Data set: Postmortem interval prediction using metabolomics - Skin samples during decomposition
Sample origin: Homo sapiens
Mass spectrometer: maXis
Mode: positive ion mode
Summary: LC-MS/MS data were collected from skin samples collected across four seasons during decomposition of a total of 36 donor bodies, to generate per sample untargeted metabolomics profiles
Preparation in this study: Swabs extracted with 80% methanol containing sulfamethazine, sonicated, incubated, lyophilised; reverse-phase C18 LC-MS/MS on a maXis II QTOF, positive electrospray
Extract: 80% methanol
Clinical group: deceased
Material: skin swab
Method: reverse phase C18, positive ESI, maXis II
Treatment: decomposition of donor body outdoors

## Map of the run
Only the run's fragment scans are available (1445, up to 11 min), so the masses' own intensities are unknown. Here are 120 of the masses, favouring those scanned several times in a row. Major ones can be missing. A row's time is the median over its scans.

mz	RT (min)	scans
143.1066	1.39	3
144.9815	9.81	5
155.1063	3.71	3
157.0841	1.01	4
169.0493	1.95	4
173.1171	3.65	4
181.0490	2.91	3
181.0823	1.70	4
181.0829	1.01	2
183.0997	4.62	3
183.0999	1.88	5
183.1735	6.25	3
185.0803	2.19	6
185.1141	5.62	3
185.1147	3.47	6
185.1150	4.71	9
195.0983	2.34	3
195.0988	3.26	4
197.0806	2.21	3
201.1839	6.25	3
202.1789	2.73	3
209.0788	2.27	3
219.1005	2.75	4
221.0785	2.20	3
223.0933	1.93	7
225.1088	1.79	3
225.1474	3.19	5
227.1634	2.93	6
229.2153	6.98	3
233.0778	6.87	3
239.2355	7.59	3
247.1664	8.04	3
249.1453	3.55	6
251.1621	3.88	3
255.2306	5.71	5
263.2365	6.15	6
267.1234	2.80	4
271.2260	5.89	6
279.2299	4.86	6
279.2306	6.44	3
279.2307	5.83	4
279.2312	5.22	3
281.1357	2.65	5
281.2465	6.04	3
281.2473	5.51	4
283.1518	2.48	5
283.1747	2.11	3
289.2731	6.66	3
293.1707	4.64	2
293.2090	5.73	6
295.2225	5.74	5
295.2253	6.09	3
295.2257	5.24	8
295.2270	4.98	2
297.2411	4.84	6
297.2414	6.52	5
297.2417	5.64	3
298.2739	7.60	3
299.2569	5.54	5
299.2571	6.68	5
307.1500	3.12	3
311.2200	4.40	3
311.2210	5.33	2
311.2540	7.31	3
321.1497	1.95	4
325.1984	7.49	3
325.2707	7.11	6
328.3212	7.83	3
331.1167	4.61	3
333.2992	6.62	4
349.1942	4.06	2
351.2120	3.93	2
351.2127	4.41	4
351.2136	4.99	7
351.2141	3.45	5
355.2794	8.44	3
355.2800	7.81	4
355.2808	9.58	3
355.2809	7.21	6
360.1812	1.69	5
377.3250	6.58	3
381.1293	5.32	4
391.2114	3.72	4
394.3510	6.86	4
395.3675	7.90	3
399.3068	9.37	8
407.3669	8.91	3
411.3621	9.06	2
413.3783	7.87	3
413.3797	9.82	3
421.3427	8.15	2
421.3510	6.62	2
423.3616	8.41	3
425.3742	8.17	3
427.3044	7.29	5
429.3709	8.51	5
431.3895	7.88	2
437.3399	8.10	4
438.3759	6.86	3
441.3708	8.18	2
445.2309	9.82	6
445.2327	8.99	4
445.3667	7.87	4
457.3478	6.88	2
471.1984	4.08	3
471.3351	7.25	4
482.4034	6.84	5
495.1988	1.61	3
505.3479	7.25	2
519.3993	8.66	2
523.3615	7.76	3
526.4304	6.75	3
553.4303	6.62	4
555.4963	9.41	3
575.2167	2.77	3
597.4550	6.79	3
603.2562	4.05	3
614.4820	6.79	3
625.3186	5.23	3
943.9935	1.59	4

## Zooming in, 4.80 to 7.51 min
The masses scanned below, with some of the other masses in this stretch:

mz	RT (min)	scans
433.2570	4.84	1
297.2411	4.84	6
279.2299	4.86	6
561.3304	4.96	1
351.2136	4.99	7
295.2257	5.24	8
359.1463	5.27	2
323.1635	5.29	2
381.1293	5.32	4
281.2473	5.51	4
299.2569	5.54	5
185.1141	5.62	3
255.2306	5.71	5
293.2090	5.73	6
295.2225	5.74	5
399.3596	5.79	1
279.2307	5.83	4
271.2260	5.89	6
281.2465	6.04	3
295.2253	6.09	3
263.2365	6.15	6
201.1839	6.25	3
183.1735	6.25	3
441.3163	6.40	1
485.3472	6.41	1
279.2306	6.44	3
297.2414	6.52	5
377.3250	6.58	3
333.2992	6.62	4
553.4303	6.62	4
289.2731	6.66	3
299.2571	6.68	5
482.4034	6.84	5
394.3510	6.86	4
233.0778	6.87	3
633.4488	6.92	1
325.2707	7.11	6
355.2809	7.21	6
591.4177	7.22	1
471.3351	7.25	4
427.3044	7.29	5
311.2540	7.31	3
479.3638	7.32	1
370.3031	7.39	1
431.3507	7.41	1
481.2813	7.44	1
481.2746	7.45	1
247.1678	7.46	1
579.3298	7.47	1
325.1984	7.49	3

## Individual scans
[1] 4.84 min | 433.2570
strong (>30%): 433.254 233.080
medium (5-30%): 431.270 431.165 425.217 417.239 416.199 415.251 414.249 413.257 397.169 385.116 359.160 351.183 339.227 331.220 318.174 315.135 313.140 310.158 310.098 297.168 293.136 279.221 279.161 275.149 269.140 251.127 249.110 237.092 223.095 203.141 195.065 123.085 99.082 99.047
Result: Precursor loses H2O to 415.251. Low-mass fragments fit 99.082 C6H11O+. No formula scored well. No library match.

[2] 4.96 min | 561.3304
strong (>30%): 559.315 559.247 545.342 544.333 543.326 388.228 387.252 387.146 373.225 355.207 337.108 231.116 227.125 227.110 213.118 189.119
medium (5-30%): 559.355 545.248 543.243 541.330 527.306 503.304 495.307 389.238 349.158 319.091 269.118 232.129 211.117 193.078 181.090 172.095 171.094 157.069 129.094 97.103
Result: Tentative composition C28H49O11+. A better scan would help confirm this. Some main peaks are unassigned, so the spectrum may be mixed.

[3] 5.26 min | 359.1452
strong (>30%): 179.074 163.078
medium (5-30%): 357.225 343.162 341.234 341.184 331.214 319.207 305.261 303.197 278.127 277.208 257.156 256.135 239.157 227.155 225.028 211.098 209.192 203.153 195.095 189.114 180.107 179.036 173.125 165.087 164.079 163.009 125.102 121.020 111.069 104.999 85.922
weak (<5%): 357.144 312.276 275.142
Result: Composition C20H23O6+; not identified further. A better scan would help confirm this. Some main peaks are unassigned, so the spectrum may be mixed.

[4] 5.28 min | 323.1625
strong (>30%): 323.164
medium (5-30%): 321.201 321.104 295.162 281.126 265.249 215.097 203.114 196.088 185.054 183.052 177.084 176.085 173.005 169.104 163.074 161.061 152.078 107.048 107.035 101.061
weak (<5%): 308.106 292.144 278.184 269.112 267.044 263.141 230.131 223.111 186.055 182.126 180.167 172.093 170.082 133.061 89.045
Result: Tentative composition C16H23N2O5+. This spectrum alone may not be enough to confirm it.

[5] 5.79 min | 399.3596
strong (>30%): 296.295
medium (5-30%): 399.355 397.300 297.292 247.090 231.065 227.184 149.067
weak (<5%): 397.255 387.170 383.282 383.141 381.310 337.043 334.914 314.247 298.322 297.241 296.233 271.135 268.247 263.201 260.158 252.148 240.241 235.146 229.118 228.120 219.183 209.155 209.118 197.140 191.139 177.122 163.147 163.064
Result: Tentative composition C23H47N2O3+.
Fragment ions: 163.147: C12H19+; 296.295: C19H38NO+ loss of C4H9NO2; 297.292: C18H37N2O+ loss of C5H10O2; 399.355: C23H47N2O3+ precursor
Structure candidates for C23H46N2O3 [M+H]+, most likely first: pendecamaine, CCCCCCCCCCCCCCCC(=O)NCCC[N+](C)(C)CC(=O)[O-], p=50%; not listed, p=50%

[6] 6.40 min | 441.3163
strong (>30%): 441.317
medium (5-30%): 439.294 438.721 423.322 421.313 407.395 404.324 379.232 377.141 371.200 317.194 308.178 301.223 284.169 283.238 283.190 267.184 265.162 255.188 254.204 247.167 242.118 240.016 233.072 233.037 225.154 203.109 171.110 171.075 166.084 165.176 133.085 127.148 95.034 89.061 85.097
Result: Precursor loses HF to 421.313. Low-mass fragments fit 127.148 C9H19+, 89.061 C4H9O2+. Often a marker: 89.061 (polyethylene glycol unit); isomers are possible. No formula scored well. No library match.

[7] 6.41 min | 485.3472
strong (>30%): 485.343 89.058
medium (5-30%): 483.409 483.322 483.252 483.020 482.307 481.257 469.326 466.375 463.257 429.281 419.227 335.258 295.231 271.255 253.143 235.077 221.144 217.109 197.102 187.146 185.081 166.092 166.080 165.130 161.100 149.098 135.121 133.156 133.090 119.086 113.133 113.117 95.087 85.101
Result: Low-mass fragments fit 119.086 C9H11+, 113.133 C8H17+, 95.087 C7H11+, 89.058 C4H9O2+, 85.101 C6H13+. Often a marker: 89.058 (polyethylene glycol unit); isomers are possible. No formula scored well. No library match.

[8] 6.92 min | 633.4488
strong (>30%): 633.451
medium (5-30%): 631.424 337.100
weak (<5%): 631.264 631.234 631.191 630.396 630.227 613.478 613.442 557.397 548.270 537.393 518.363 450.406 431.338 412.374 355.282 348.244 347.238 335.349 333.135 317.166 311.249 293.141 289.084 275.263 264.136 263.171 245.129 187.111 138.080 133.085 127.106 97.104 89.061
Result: Precursor loses HF to 613.442. Low-mass fragments fit 89.061 C4H9O2+. No formula scored well. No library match.

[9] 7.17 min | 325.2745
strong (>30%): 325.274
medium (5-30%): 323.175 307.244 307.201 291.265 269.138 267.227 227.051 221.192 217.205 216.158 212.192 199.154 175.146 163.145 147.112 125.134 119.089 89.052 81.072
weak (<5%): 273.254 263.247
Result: Tentative composition C20H37O3+. A better scan would help confirm this.

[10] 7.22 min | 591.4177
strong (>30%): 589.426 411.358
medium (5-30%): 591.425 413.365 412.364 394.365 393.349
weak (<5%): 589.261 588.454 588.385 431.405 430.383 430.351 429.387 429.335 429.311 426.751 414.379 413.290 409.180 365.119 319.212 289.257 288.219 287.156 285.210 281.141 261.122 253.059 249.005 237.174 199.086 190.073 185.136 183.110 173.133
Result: Tentative composition C35H59O7+.

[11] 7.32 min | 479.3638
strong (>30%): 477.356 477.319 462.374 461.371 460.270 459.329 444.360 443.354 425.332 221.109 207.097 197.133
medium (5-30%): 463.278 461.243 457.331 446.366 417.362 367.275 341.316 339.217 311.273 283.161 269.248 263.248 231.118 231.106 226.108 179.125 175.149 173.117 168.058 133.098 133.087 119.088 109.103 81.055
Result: Precursor loses 3 H2O to 425.332. Low-mass fragments fit 109.103 C8H13+. No formula scored well. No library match.

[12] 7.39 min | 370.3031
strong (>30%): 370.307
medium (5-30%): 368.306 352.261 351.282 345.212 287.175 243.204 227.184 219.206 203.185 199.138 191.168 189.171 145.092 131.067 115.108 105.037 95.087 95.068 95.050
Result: Tentative composition C23H41NNaO+. Another ion of the same compound would help confirm this.

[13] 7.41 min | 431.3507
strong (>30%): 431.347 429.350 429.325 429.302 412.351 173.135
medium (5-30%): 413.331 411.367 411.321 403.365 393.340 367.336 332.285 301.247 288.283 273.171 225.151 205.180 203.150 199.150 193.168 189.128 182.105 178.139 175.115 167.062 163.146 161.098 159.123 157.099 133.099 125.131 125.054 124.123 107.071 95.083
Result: Precursor loses CH2O2 + H2O to 367.336. Low-mass fragments fit 125.131 C9H17+. No formula scored well. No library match.

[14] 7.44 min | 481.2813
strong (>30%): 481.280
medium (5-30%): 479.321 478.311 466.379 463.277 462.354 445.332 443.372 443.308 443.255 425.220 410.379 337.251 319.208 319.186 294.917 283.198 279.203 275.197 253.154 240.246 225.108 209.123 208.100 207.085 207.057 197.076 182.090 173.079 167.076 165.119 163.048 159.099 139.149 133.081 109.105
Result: Tentative composition C24H42NaO8+. Another ion of the same compound would help confirm this.

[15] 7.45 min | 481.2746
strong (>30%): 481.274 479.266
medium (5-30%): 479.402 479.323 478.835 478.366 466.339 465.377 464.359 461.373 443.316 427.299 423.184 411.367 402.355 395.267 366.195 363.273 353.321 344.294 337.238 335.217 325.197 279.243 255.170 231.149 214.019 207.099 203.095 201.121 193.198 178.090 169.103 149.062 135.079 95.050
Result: Composition C24H42NaO8+; not identified further. Another ion of the same compound would help confirm this.

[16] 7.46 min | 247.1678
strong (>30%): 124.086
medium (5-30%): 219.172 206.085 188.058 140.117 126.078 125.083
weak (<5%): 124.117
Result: Composition C12H19N6+; not identified further. A better scan would help confirm this.
Fragment ions: 124.086: C6H10N3+ loss of C6H9N3; 125.083: C5H9N4+ loss of C7H10N2; 140.117: C7H14N3+ loss of C5H5N3

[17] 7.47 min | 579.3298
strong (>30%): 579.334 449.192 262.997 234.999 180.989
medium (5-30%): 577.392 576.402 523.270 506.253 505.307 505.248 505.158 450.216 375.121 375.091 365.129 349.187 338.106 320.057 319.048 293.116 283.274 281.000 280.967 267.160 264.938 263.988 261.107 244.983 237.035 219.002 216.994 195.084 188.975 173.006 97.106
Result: C28H52O10P+; most likely C28H51O10P as [M+H]+. No structure assigned. A better scan would help confirm this.
Fragment ions: 173.006: C6H5O6+; 180.989: C4H6O6P+; 234.999: C7H8O7P+; 244.983: C8H6O7P+; 261.107: C8H22O7P+; 267.160: C15H23O4+; 449.192: C20H34O9P+ loss of C8H18O; 523.270: C24H44O10P+ loss of C4H8; 579.334: C28H52O10P+ precursor
Structure candidates for C28H51O10P [M+H]+, most likely first: CCCCOC(=O)CC(C(=O)OCCCC)P(=O)(OCCCC)C(CC(=O)OCCCC)C(=O)OCCCC (in silico), p=13%; not listed, p=87%

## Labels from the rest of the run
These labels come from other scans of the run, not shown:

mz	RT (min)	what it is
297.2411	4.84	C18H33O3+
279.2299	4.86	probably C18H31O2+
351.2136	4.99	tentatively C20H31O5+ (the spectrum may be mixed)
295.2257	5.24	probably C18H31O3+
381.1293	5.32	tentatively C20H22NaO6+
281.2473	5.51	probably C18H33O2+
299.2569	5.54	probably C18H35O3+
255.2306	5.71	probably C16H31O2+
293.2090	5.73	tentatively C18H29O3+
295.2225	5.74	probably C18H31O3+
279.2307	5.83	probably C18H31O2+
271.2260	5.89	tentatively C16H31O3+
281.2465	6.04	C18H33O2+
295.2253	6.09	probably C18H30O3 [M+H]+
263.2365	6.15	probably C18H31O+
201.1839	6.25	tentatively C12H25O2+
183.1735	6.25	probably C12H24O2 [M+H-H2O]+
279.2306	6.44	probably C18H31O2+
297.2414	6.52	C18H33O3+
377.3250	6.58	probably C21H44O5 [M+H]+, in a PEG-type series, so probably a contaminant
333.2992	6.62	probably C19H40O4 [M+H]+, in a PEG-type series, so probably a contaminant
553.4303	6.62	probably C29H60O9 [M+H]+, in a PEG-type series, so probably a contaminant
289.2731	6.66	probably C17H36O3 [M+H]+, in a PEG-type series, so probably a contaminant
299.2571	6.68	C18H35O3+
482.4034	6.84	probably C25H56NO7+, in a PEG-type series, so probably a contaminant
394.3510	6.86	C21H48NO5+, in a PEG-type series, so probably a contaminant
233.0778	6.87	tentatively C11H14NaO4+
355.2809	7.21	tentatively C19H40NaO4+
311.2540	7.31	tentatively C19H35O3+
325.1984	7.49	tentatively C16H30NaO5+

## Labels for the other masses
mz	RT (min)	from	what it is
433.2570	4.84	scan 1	unknown
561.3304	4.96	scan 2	tentatively C28H49O11+ (the spectrum may be mixed)
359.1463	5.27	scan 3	probably C20H23O6+ (the spectrum may be mixed)
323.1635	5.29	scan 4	tentatively C16H23N2O5+
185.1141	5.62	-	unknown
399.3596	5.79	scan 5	tentatively C23H47N2O3+
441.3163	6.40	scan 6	unknown
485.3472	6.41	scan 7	unknown
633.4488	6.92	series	probably a PEG-type polymer or detergent, in a series with steps of C2H4O
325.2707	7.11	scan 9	tentatively C20H37O3+
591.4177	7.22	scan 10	tentatively C35H59O7+
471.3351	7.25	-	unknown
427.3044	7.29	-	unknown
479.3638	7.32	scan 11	unknown
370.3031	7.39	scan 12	tentatively C23H41NNaO+
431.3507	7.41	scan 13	unknown
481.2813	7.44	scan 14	tentatively C24H42NaO8+
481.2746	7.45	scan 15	probably C24H42NaO8+
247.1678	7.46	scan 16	probably C12H19N6+
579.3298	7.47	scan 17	probably C28H51O10P [M+H]+